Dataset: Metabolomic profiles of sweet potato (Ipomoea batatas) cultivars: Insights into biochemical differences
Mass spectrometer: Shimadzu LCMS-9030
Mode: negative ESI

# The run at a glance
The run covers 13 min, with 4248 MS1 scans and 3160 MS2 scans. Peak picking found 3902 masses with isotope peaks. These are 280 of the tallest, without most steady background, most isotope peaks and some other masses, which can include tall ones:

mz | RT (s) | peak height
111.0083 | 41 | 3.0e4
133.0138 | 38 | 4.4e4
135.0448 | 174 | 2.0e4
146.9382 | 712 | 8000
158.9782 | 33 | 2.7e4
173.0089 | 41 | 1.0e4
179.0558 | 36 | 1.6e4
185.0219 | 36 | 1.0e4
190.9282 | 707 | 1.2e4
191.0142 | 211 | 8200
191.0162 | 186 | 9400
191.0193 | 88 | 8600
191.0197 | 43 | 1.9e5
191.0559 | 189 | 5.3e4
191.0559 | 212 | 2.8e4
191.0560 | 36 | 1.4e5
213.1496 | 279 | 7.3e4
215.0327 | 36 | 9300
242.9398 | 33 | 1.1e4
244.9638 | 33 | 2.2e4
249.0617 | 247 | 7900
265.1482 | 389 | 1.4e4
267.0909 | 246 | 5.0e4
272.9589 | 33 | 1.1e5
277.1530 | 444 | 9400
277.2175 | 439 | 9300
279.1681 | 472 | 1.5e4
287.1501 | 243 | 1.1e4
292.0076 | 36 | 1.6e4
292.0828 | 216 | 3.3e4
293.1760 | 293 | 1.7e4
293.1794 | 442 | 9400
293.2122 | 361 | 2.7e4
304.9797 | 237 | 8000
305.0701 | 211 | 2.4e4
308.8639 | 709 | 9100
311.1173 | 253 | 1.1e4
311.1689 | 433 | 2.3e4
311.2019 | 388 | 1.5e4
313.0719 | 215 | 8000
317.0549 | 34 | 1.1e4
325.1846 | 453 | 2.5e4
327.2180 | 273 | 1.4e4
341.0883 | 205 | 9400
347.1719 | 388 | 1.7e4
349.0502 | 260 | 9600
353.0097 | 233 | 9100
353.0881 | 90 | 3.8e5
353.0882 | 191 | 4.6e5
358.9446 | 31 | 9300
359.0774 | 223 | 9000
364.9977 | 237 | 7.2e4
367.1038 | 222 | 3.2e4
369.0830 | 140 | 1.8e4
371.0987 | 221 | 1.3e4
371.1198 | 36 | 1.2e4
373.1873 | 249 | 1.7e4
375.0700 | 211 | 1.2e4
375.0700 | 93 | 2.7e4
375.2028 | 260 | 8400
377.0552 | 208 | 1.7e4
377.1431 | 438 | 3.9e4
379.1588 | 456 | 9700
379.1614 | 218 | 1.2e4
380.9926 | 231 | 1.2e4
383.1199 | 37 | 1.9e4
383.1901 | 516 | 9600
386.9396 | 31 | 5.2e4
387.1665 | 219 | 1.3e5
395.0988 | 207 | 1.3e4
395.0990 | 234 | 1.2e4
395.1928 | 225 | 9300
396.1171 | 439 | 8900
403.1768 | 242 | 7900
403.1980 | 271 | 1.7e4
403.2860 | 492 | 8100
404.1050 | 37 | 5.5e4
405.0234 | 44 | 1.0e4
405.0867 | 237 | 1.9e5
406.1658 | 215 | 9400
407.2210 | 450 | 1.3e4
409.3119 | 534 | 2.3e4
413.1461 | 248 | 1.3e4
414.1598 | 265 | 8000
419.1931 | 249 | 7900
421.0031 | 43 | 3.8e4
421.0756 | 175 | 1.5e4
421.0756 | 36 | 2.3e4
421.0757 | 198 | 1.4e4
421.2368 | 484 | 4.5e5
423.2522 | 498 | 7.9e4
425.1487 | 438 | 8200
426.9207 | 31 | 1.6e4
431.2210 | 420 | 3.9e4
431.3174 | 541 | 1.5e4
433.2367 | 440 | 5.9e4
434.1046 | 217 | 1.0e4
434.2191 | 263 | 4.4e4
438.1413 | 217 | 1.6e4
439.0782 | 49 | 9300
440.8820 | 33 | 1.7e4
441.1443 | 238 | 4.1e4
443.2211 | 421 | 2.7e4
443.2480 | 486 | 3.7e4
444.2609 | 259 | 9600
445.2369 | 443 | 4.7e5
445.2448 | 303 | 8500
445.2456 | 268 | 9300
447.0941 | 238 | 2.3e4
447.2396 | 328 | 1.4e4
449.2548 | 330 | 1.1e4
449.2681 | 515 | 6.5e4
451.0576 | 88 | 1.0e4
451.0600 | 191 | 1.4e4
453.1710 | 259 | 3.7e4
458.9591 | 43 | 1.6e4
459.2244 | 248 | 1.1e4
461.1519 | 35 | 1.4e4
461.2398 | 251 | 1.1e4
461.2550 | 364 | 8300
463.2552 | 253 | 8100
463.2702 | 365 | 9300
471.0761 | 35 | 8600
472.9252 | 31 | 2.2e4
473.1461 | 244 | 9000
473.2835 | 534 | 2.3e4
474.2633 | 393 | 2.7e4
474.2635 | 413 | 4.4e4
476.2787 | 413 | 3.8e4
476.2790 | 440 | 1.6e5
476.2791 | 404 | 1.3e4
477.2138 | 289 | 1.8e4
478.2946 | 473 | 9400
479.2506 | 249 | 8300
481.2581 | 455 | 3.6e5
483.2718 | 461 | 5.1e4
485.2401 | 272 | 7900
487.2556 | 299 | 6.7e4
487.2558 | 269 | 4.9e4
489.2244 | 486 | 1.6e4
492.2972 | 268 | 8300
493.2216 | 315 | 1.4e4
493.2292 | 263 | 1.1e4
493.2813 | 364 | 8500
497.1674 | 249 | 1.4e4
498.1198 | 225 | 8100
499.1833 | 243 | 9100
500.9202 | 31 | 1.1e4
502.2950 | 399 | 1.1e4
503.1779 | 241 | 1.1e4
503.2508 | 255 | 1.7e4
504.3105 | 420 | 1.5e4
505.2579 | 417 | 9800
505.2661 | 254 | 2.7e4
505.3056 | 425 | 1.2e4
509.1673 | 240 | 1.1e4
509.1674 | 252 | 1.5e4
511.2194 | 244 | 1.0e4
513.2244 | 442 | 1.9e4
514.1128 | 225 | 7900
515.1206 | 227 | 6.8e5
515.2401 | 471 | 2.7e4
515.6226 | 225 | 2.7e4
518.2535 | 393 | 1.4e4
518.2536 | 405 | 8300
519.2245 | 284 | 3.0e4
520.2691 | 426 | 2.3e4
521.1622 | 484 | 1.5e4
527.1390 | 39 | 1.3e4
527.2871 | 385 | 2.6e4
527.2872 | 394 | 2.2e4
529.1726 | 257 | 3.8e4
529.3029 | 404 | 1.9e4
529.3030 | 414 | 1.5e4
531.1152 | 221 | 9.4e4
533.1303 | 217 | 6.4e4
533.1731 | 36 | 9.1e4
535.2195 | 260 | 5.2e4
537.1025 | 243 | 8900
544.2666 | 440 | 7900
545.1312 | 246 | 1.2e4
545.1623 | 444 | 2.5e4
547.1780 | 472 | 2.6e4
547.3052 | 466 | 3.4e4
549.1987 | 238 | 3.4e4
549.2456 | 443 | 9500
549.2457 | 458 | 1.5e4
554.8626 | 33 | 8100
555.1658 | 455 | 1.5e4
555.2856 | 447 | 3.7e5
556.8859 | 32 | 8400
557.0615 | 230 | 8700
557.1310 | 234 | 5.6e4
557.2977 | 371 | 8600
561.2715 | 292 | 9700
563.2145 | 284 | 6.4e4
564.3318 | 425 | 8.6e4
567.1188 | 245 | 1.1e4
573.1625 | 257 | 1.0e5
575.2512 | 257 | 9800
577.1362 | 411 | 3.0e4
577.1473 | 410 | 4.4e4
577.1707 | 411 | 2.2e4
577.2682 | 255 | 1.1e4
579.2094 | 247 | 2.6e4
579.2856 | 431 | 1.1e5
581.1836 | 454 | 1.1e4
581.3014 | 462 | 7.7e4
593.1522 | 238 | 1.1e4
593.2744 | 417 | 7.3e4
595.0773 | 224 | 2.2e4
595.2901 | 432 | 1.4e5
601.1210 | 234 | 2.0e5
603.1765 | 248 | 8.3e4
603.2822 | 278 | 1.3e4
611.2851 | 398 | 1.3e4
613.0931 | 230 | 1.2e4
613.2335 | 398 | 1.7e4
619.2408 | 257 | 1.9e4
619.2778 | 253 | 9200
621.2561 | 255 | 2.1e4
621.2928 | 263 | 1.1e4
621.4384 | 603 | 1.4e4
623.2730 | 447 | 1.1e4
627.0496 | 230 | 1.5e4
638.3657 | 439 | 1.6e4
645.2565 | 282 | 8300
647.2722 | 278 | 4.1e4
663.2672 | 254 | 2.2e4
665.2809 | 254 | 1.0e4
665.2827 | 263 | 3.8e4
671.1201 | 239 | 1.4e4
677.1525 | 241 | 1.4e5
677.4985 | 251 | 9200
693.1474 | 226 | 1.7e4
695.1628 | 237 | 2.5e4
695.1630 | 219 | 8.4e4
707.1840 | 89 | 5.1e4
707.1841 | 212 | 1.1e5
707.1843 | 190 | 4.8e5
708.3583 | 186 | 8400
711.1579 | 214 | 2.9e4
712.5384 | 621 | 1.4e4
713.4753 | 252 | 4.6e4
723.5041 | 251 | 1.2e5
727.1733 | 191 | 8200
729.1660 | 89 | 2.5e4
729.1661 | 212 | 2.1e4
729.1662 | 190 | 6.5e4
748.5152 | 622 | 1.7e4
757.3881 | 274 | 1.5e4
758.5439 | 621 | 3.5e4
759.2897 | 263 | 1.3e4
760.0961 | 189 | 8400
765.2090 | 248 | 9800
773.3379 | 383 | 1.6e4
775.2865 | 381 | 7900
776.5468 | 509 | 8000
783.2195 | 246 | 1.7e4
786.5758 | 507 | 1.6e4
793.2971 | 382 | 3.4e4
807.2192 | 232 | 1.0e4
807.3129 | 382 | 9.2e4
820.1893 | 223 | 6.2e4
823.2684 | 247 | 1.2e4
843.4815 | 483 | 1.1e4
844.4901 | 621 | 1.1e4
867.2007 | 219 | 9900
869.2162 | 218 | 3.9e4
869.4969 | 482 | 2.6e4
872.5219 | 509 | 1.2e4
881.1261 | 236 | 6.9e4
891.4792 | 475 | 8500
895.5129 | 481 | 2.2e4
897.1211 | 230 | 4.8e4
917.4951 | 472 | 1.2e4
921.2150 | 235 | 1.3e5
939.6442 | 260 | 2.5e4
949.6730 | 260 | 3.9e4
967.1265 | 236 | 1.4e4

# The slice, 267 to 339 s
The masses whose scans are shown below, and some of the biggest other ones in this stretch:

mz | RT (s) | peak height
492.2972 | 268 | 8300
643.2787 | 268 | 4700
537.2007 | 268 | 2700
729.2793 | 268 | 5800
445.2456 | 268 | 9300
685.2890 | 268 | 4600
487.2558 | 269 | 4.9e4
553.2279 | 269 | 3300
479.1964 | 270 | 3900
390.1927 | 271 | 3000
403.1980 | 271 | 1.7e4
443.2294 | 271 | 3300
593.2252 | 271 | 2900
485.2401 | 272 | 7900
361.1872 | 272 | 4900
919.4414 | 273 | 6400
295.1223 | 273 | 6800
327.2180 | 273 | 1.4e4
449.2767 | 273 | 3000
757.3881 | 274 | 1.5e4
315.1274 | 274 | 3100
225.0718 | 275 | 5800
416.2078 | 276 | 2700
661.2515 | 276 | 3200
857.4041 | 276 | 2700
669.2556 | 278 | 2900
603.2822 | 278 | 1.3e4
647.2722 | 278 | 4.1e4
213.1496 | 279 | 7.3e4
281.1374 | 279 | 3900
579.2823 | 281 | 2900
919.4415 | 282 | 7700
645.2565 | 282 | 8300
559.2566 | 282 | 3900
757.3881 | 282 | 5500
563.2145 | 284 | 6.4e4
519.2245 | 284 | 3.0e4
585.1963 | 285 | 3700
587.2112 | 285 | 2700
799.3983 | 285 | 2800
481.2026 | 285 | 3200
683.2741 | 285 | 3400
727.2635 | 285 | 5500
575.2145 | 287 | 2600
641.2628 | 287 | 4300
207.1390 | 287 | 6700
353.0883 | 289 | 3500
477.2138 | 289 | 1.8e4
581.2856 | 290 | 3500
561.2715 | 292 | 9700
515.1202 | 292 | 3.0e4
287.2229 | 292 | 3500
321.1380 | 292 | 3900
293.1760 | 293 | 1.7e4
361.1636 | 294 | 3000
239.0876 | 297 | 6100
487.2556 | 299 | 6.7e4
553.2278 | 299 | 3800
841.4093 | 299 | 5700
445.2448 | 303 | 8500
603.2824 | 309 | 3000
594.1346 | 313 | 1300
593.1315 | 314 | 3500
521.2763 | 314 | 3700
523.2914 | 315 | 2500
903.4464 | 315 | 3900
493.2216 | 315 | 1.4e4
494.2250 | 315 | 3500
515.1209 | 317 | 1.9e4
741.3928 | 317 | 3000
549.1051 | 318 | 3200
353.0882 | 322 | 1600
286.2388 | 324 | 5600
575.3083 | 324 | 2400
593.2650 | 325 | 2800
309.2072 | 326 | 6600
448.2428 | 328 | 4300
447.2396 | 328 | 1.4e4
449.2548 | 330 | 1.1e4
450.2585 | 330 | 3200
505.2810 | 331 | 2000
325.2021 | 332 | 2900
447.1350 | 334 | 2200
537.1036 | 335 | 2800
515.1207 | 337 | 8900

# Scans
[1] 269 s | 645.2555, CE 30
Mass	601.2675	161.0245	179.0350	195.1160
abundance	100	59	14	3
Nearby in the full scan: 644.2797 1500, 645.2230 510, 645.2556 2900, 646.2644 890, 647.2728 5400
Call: Tentative composition C33H41O13-.

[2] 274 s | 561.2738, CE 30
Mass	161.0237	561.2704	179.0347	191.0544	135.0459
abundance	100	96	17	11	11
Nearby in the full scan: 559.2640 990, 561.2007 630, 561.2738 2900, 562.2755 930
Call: Likely formula C30H42O10 ([M-H]-, ion C30H41O10-).
Annotated peaks: 135.0459 = C8H7O2-; 161.0237 = C9H5O3-; 179.0347 = C9H7O4-; 561.2704 = C30H41O10- precursor

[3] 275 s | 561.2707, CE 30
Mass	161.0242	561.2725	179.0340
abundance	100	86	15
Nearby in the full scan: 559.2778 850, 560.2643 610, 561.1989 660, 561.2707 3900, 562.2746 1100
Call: Composition C30H41O10-; not identified further. Likely class: Prenol lipids.
Annotated peaks: 161.0242 = C9H5O3-; 179.0340 = C9H7O4-; 561.2725 = C30H41O10- precursor

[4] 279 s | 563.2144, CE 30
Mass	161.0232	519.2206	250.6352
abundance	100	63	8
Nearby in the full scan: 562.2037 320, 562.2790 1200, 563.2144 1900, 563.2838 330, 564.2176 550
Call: Composition C28H35O12-; not identified further. This scan alone may not settle the call.
Annotated peaks: 161.0232 = C9H5O3-; 519.2206 = C27H35O10- (loss of CO2)

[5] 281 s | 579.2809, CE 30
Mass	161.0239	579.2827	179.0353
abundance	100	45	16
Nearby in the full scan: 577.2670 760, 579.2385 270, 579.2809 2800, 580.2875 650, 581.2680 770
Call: Tentative composition C30H43O11-.
Chance of each structure for C30H44O11 [M-H]-: CC(C)C1(O)CCC2(C)C(OC3OC(COC(=O)C=Cc4ccc(O)c(O)c4)C(O)C(O)C3O)CCC(C)(O)C2C1, p=13%; not listed, p=87%
Annotated peaks: 161.0239 = C9H5O3-; 179.0353 = C9H7O4-; 579.2827 = C30H43O11- precursor

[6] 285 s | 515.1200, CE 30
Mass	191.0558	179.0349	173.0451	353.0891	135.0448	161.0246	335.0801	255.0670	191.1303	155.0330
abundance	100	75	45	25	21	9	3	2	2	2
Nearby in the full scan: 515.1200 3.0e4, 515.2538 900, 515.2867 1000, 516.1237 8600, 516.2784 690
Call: C25H24O12, seen as [M-H]-. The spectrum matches 3,4-di-O-caffeoylquinic acid, O=C(C=Cc1ccc(O)c(O)c1)OC1CC(O)(C(=O)O)CC(O)C1OC(=O)C=Cc1ccc(O)c(O)c1 (MSI level 2). The spectrum does not separate it from Isochlorogenic acid A (O=C(C=Cc1ccc(O)c(O)c1)OC1CC(O)(C(=O)O)CC(OC(=O)C=Cc2ccc(O)c(O)c2)C1O).
Annotated peaks: 135.0448 = C8H7O2-; 161.0246 = C9H5O3-; 173.0451 = C7H9O5-; 179.0349 = C9H7O4-; 191.0558 = C7H11O6-; 255.0670 = C15H11O4-

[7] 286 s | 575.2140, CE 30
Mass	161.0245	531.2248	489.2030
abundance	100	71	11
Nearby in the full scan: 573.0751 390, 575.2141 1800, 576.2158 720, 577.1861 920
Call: Tentative composition C29H35O12-. This ion alone may not settle the call.
Annotated peaks: 161.0245 = C9H5O3-; 531.2248 = C28H35O10- (loss of CO2)

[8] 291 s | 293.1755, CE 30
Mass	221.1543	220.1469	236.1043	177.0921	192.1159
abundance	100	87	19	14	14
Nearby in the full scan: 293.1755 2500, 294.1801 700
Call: Composition C17H25O4-; not identified further. Likely class: Prenol lipids.
Annotated peaks: 177.0921 = C11H13O2-; 192.1159 = C12H16O2-•; 220.1469 = C14H20O2-•; 221.1543 = C14H21O2- (loss of C3H4O2); 236.1043 = C13H16O4-•

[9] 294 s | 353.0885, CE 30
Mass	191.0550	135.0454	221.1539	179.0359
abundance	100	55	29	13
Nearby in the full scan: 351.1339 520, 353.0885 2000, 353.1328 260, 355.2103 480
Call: Composition C16H17O9-; not identified further. Likely class: Cinnamic acids and derivatives.
Annotated peaks: 135.0454 = C8H7O2-; 191.0550 = C7H11O6-

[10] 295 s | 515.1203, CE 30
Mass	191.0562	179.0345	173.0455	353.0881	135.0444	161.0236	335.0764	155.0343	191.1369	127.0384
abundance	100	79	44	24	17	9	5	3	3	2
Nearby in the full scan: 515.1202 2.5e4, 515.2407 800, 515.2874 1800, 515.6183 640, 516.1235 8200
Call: Putatively 3,4-di-O-caffeoylquinic acid (C25H24O12, [M-H]-): O=C(C=Cc1ccc(O)c(O)c1)OC1CC(O)(C(=O)O)CC(O)C1OC(=O)C=Cc1ccc(O)c(O)c1 The isomer Isochlorogenic acid A (O=C(C=Cc1ccc(O)c(O)c1)OC1CC(O)(C(=O)O)CC(OC(=O)C=Cc2ccc(O)c(O)c2)C1O) fits about as well.
Annotated peaks: 135.0444 = C8H7O2-; 155.0343 = C7H7O4-; 161.0236 = C9H5O3-; 173.0455 = C7H9O5-; 179.0345 = C9H7O4-; 191.0562 = C7H11O6-; 335.0764 = C16H15O8-; 353.0881 = C16H17O9-

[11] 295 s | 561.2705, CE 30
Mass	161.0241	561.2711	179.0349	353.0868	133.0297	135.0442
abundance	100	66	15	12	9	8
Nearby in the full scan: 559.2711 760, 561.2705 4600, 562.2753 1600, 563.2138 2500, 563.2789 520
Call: Likely formula C30H42O10 ([M-H]-, ion C30H41O10-).
Annotated peaks: 133.0297 = C8H5O2-; 135.0442 = C8H7O2-; 161.0241 = C9H5O3-; 179.0349 = C9H7O4-; 353.0868 = C16H17O9-; 561.2711 = C30H41O10- precursor

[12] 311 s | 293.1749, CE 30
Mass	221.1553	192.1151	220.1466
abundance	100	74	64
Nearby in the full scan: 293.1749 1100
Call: [M-H]- of C17H26O4; best candidate, uncertain: CC(C)(C)C1=CC(O)(CCC(=O)O)C=C(C(C)(C)C)C1=O.
Chance of each structure for C17H26O4 [M-H]-: CC(C)(C)C1=CC(O)(CCC(=O)O)C=C(C(C)(C)C)C1=O, p=63%; 2-(3,5-ditert-butyl-4-hydroxyphenoxy)propanoic acid, CC(Oc1cc(C(C)(C)C)c(O)c(C(C)(C)C)c1)C(=O)O, p=8%; 3-(3,5-ditert-butyl-4-hydroxyphenoxy)propanoic acid, CC(C)(C)c1cc(OCCC(=O)O)cc(C(C)(C)C)c1O, p=3%; not listed, p=26%
Annotated peaks: 192.1151 = C12H16O2-•; 220.1466 = C14H20O2-•; 221.1553 = C14H21O2- (loss of C3H4O2)

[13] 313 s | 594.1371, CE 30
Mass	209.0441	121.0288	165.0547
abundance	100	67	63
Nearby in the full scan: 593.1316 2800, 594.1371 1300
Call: [M-H]- of C25H29N3O12S; best candidate, uncertain: COC(=Cc1ccc(O)c(O)c1)C(=O)OCC1=C(C(=O)O)N2C(=O)C(NC(=O)CCCC(N)C(=O)O)(OC)C2SC1. This scan alone may not settle the call.
Chance of each structure for C25H29N3O12S [M-H]-: COC(=Cc1ccc(O)c(O)c1)C(=O)OCC1=C(C(=O)O)N2C(=O)C(NC(=O)CCCC(N)C(=O)O)(OC)C2SC1, p=50%; not listed, p=50%
Annotated peaks: 121.0288 = C7H5O2-; 165.0547 = C9H9O3-; 209.0441 = C8H7N3O4-•

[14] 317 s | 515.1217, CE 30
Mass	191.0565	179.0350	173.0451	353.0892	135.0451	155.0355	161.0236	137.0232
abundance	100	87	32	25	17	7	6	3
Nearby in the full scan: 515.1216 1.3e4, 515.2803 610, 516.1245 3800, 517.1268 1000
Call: Likely 3,4-di-O-caffeoylquinic acid, O=C(C=Cc1ccc(O)c(O)c1)OC1CC(O)(C(=O)O)CC(O)C1OC(=O)C=Cc1ccc(O)c(O)c1 (C25H24O12, [M-H]-).
Chance of each structure for C25H24O12 [M-H]-: 3,4-di-O-caffeoylquinic acid, O=C(C=Cc1ccc(O)c(O)c1)OC1CC(O)(C(=O)O)CC(O)C1OC(=O)C=Cc1ccc(O)c(O)c1, p=70%; Isochlorogenic acid A, O=C(C=Cc1ccc(O)c(O)c1)OC1CC(O)(C(=O)O)CC(OC(=O)C=Cc2ccc(O)c(O)c2)C1O, p=5%; not listed, p=25%
Annotated peaks: 135.0451 = C8H7O2-; 155.0355 = C7H7O4-; 161.0236 = C9H5O3-; 173.0451 = C7H9O5-; 179.0350 = C9H7O4- caffeate; 191.0565 = C7H11O6- quinate

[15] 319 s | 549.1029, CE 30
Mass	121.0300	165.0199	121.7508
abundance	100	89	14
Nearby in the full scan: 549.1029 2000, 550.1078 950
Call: [M-H]- of C28H22O12; a weak lead is O=C(O)c1ccc(C(=O)OCCOC(=O)c2ccc(C(=O)OCCOC(=O)c3ccc(C(=O)O)cc3)cc2)cc1 or something close to it.
Chance of each structure for C28H22O12 [M-H]-: O=C(O)c1ccc(C(=O)OCCOC(=O)c2ccc(C(=O)OCCOC(=O)c3ccc(C(=O)O)cc3)cc2)cc1, p=38%; not listed, p=62%
Annotated peaks: 121.0300 = C7H5O2-; 165.0199 = C8H5O4-

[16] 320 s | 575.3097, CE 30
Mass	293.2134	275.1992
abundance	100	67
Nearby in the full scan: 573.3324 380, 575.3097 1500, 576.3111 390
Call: Tentative composition C28H47O12-. This scan alone may not settle the call.

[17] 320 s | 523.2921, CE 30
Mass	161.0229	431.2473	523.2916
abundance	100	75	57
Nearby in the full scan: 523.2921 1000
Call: Tentative composition C28H43O9-. This ion alone may not settle the call.

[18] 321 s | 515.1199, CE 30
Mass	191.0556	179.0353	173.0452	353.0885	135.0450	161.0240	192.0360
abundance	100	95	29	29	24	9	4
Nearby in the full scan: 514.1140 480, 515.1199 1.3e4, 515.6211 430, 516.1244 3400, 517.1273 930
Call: Likely 3,4-di-O-caffeoylquinic acid, O=C(C=Cc1ccc(O)c(O)c1)OC1CC(O)(C(=O)O)CC(O)C1OC(=O)C=Cc1ccc(O)c(O)c1 (C25H24O12, [M-H]-).
Chance of each structure for C25H24O12 [M-H]-: 3,4-di-O-caffeoylquinic acid, O=C(C=Cc1ccc(O)c(O)c1)OC1CC(O)(C(=O)O)CC(O)C1OC(=O)C=Cc1ccc(O)c(O)c1, p=70%; Isochlorogenic acid A, O=C(C=Cc1ccc(O)c(O)c1)OC1CC(O)(C(=O)O)CC(OC(=O)C=Cc2ccc(O)c(O)c2)C1O, p=5%; not listed, p=25%
Annotated peaks: 135.0450 = C8H7O2-; 161.0240 = C9H5O3-; 173.0452 = C7H9O5-; 179.0353 = C9H7O4- caffeate; 191.0556 = C7H11O6- quinate; 353.0885 = C16H17O9-

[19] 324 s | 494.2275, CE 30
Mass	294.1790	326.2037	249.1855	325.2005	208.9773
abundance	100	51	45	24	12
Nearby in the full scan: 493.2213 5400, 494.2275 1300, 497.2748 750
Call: Tentative composition C25H31F3N3O4-.
Chance of each structure for C25H32F3N3O4 [M-H]-: Silodosin, CC(Cc1cc2c(c(C(N)=O)c1)N(CCCO)CC2)NCCOc1ccccc1OCC(F)(F)F, p=48%; not listed, p=52%
Annotated peaks: 249.1855 = C16H25O2-

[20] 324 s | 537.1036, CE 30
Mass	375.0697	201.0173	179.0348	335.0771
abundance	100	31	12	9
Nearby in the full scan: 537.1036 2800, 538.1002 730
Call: Likely 3,4-di-O-caffeoylquinic acid, O=C(C=Cc1ccc(O)c(O)c1)OC1CC(O)(C(=O)O)CC(O)C1OC(=O)C=Cc1ccc(O)c(O)c1 (C25H24O12, [M+Na-2H]-). This ion alone may not settle the call.
Annotated peaks: 179.0348 = C9H7O4- caffeate; 201.0173 = C9H6NaO4-; 335.0771 = C16H15O8-

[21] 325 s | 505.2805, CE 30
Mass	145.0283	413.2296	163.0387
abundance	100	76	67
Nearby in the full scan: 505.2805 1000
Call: Tentative composition C28H41O8-. This scan alone may not settle the call.

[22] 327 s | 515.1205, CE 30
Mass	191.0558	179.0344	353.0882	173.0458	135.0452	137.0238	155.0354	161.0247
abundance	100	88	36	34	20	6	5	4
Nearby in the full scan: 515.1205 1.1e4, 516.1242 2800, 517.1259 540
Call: Likely 3,4-di-O-caffeoylquinic acid, O=C(C=Cc1ccc(O)c(O)c1)OC1CC(O)(C(=O)O)CC(O)C1OC(=O)C=Cc1ccc(O)c(O)c1 (C25H24O12, [M-H]-).
Chance of each structure for C25H24O12 [M-H]-: 3,4-di-O-caffeoylquinic acid, O=C(C=Cc1ccc(O)c(O)c1)OC1CC(O)(C(=O)O)CC(O)C1OC(=O)C=Cc1ccc(O)c(O)c1, p=70%; Isochlorogenic acid A, O=C(C=Cc1ccc(O)c(O)c1)OC1CC(O)(C(=O)O)CC(OC(=O)C=Cc2ccc(O)c(O)c2)C1O, p=5%; not listed, p=25%
Annotated peaks: 135.0452 = C8H7O2-; 137.0238 = C7H5O3-; 155.0354 = C7H7O4-; 173.0458 = C7H9O5-; 179.0344 = C9H7O4- caffeate; 191.0558 = C7H11O6- quinate; 353.0882 = C16H17O9-

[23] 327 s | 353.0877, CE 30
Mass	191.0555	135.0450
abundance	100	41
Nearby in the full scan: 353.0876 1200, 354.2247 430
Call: Likely Chlorogenic Acid, O=C(C=Cc1ccc(O)c(O)c1)OC1CC(O)(C(=O)O)CC(O)C1O (C16H18O9, [M-H]-).
Chance of each structure for C16H18O9 [M-H]-: Chlorogenic Acid, O=C(C=Cc1ccc(O)c(O)c1)OC1CC(O)(C(=O)O)CC(O)C1O, p=84%; Cryptochlorogenic acid, O=C(C=Cc1ccc(O)c(O)c1)OC1C(O)CC(O)(C(=O)O)CC1O, p=4%; not listed, p=12%
Annotated peaks: 135.0450 = C8H7O2-; 191.0555 = C7H11O6- quinate

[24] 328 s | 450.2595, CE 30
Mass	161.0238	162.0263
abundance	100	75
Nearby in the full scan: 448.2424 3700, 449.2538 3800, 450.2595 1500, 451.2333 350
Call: Likely formula C25H38O7 ([M-H]-, ion C25H37O7-). What was isolated is the M+1 isotope of that ion.

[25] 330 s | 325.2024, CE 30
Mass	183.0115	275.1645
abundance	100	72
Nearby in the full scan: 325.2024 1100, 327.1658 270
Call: Tentative composition C18H29O5-. Some main peaks are unassigned, so the spectrum may be mixed.

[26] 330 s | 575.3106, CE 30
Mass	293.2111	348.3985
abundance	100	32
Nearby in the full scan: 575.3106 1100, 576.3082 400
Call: A weak lead: MGMG 18:3;O, C27H46O10, [M+HCOO]-. This scan alone may not settle the call.
Annotated peaks: 293.2111 = C18H29O3-

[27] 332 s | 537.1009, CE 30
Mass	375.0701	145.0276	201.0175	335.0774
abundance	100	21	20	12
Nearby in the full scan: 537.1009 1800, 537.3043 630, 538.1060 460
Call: Likely 3,4-di-O-caffeoylquinic acid, O=C(C=Cc1ccc(O)c(O)c1)OC1CC(O)(C(=O)O)CC(O)C1OC(=O)C=Cc1ccc(O)c(O)c1 (C25H24O12, [M+Na-2H]-). This ion alone may not settle the call.
Annotated peaks: 145.0276 = C7H6NaO2-; 201.0175 = C9H6NaO4-; 335.0774 = C16H15O8-

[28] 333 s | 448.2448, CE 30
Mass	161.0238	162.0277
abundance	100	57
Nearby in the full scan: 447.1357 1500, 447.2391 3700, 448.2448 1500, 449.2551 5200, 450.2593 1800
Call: Likely formula C25H36O7 ([M-H]-, ion C25H35O7-). What was isolated is the M+1 isotope of that ion.

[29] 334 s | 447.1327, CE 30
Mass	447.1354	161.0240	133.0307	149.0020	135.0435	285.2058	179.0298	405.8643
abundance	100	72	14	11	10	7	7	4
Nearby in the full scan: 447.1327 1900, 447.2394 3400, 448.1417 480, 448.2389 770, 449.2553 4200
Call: No confident formula. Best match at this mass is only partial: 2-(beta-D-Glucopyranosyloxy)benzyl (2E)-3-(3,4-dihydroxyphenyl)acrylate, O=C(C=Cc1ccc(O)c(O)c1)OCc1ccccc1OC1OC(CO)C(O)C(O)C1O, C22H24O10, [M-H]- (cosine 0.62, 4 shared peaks). The spectrum may be mixed.

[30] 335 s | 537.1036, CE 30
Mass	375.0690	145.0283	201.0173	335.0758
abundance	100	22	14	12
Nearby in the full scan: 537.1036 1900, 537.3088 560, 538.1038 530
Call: [M+Na-2H]- of C25H24O12; best candidate, uncertain: 3,4-di-O-caffeoylquinic acid, O=C(C=Cc1ccc(O)c(O)c1)OC1CC(O)(C(=O)O)CC(O)C1OC(=O)C=Cc1ccc(O)c(O)c1. This ion alone may not settle the call.
Annotated peaks: 145.0283 = C9H5O2-; 201.0173 = C9H6NaO4-; 375.0690 = C16H16NaO9-

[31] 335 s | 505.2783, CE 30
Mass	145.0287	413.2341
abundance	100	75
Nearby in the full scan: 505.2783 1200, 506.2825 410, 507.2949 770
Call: Tentative composition C28H41O8-. This scan alone may not settle the call.
Annotated peaks: 145.0287 = C9H5O2-; 413.2341 = C25H33O5- (loss of C3H8O3)

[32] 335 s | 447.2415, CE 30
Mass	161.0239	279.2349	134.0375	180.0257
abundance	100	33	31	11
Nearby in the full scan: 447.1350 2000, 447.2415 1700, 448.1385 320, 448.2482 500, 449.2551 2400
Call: Likely formula C25H36O7 ([M-H]-, ion C25H35O7-). This scan alone may not settle the call. The spectrum may be mixed.
Annotated peaks: 134.0375 = C8H6O2-•; 161.0239 = C9H5O3-

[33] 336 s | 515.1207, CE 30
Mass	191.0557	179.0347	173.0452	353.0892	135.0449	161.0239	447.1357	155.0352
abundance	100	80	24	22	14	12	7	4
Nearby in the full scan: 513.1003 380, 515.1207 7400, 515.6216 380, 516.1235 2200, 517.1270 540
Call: Likely 3,4-di-O-caffeoylquinic acid, O=C(C=Cc1ccc(O)c(O)c1)OC1CC(O)(C(=O)O)CC(O)C1OC(=O)C=Cc1ccc(O)c(O)c1 (C25H24O12, [M-H]-). Likely class: Organooxygen compounds.
Chance of each structure for C25H24O12 [M-H]-: 3,4-di-O-caffeoylquinic acid, O=C(C=Cc1ccc(O)c(O)c1)OC1CC(O)(C(=O)O)CC(O)C1OC(=O)C=Cc1ccc(O)c(O)c1, p=70%; Isochlorogenic acid A, O=C(C=Cc1ccc(O)c(O)c1)OC1CC(O)(C(=O)O)CC(OC(=O)C=Cc2ccc(O)c(O)c2)C1O, p=5%; not listed, p=25%
Annotated peaks: 135.0449 = C8H7O2-; 155.0352 = C7H7O4-; 161.0239 = C9H5O3-; 173.0452 = C7H9O5-; 179.0347 = C9H7O4- caffeate; 191.0557 = C7H11O6- quinate

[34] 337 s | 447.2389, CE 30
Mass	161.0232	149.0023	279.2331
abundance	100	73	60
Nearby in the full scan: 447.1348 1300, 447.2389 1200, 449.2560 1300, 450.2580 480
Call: Likely formula C25H36O7 ([M-H]-, ion C25H35O7-). This scan alone may not settle the call. The spectrum may be mixed.
Annotated peaks: 161.0232 = C9H5O3-; 279.2331 = C18H31O2-

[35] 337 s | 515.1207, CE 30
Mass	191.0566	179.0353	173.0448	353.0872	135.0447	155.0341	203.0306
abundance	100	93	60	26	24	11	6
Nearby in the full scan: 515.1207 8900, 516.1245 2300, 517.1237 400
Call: Likely 3,4-di-O-caffeoylquinic acid, O=C(C=Cc1ccc(O)c(O)c1)OC1CC(O)(C(=O)O)CC(O)C1OC(=O)C=Cc1ccc(O)c(O)c1 (C25H24O12, [M-H]-).
Chance of each structure for C25H24O12 [M-H]-: 3,4-di-O-caffeoylquinic acid, O=C(C=Cc1ccc(O)c(O)c1)OC1CC(O)(C(=O)O)CC(O)C1OC(=O)C=Cc1ccc(O)c(O)c1, p=70%; Isochlorogenic acid A, O=C(C=Cc1ccc(O)c(O)c1)OC1CC(O)(C(=O)O)CC(OC(=O)C=Cc2ccc(O)c(O)c2)C1O, p=5%; not listed, p=25%
Annotated peaks: 135.0447 = C8H7O2-; 155.0341 = C7H7O4-; 173.0448 = C7H9O5-; 179.0353 = C9H7O4- caffeate; 191.0566 = C7H11O6- quinate; 353.0872 = C16H17O9-

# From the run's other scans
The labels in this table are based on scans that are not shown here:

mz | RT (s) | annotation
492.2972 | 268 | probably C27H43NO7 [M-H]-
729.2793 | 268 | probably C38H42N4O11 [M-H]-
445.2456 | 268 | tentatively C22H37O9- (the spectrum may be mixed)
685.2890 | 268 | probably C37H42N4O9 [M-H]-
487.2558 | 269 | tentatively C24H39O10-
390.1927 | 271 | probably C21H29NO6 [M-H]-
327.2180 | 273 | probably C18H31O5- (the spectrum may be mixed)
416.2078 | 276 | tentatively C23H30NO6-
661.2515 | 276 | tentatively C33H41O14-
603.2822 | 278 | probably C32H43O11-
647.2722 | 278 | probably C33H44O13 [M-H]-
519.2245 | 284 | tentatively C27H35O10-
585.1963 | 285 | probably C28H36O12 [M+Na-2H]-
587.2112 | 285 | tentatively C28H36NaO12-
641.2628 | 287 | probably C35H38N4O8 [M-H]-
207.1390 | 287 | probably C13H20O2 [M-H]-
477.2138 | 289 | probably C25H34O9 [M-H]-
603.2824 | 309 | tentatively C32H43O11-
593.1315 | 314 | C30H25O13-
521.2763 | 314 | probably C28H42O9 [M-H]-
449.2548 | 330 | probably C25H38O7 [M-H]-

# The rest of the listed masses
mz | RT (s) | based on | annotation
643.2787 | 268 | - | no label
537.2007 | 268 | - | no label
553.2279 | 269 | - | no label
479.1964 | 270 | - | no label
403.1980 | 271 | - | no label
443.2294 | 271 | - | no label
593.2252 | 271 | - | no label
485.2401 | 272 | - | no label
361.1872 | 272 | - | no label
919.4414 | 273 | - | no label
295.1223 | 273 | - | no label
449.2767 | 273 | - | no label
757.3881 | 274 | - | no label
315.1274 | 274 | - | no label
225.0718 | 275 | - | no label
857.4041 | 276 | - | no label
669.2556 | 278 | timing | probably [M+Na-2H]- of the molecule that gives 647.2722 (C33H44O13)
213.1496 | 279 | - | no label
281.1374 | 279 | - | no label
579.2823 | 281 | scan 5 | tentatively C30H43O11-
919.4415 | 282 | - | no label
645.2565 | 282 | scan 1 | tentatively C33H41O13-
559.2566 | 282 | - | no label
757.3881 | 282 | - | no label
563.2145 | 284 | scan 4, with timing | probably [M-H]- of the molecule that gives 585.1963 (C28H36O12)
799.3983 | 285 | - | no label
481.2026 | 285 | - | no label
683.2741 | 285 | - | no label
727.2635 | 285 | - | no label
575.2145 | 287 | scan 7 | tentatively C29H35O12-
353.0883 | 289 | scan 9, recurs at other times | C16H17O9- (perhaps background, or a peak's tail)
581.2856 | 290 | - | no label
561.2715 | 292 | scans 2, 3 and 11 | probably C30H42O10 [M-H]-
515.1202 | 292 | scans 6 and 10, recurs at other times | putatively 3,4-di-O-caffeoylquinic acid or an isomer, C25H24O12 [M-H]- (perhaps background, or a peak's tail)
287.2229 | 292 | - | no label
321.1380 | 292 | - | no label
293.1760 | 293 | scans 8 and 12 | tentatively CC(C)(C)C1=CC(O)(CCC(=O)O)C=C(C(C)(C)C)C1=O, C17H26O4 [M-H]-, usually a lab contaminant
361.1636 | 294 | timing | probably [M-H+HCOONa]- of the molecule that gives 293.1760 (tentatively CC(C)(C)C1=CC(O)(CCC(=O)O)C=C(C(C)(C)C)C1=O), usually a lab contaminant
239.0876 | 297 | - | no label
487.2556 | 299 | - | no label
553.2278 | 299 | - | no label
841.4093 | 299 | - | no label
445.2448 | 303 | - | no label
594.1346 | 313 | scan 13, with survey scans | probably an isotope peak of 593.1315, and not the ion that its scan alone suggests
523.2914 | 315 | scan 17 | tentatively C28H43O9-
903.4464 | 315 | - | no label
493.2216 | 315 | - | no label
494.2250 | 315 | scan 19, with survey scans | probably an isotope peak of 493.2216, and not the ion that its scan alone suggests
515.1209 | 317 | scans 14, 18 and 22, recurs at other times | likely 3,4-di-O-caffeoylquinic acid, C25H24O12 [M-H]- (perhaps background, or a peak's tail)
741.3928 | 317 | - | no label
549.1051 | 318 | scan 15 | tentatively O=C(O)c1ccc(C(=O)OCCOC(=O)c2ccc(C(=O)OCCOC(=O)c3ccc(C(=O)O)cc3)cc2)cc1 or an isomer, C28H22O12 [M-H]-, usually a lab contaminant
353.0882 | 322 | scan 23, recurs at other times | likely Chlorogenic Acid, C16H18O9 [M-H]- (perhaps background, or a peak's tail)
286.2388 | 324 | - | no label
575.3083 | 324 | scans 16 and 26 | tentatively MGMG 18:3;O, C27H46O10 [M+HCOO]-
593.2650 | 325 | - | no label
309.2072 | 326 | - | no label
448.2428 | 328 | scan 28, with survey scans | probably an isotope peak of 447.2396
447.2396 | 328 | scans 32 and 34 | probably C25H36O7 [M-H]- (the spectrum may be mixed)
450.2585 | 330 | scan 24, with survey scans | probably an isotope peak of 449.2548
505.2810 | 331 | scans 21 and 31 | tentatively C28H41O8-
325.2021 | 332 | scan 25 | tentatively C18H29O5- (the spectrum may be mixed)
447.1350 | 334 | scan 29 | no label
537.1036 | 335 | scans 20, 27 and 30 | likely 3,4-di-O-caffeoylquinic acid, C25H24O12 [M+Na-2H]-
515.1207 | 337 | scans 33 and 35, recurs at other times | likely 3,4-di-O-caffeoylquinic acid, C25H24O12 [M-H]- (perhaps background, or a peak's tail)

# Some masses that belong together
- At 278 s, 2 masses probably come from one molecule, C33H44O13: 647.2722 [M-H]- and 669.2556 [M+Na-2H]-.
- At 285 s, 2 masses probably come from one molecule, C28H36O12: 585.1963 [M+Na-2H]- and 563.2145 [M-H]-.
- At 293 s, 2 masses probably come from one molecule, tentatively CC(C)(C)C1=CC(O)(CCC(=O)O)C=C(C(C)(C)C)C1=O (C17H26O4), usually a lab contaminant: 293.1760 [M-H]- and 361.1636 [M-H+HCOONa]-.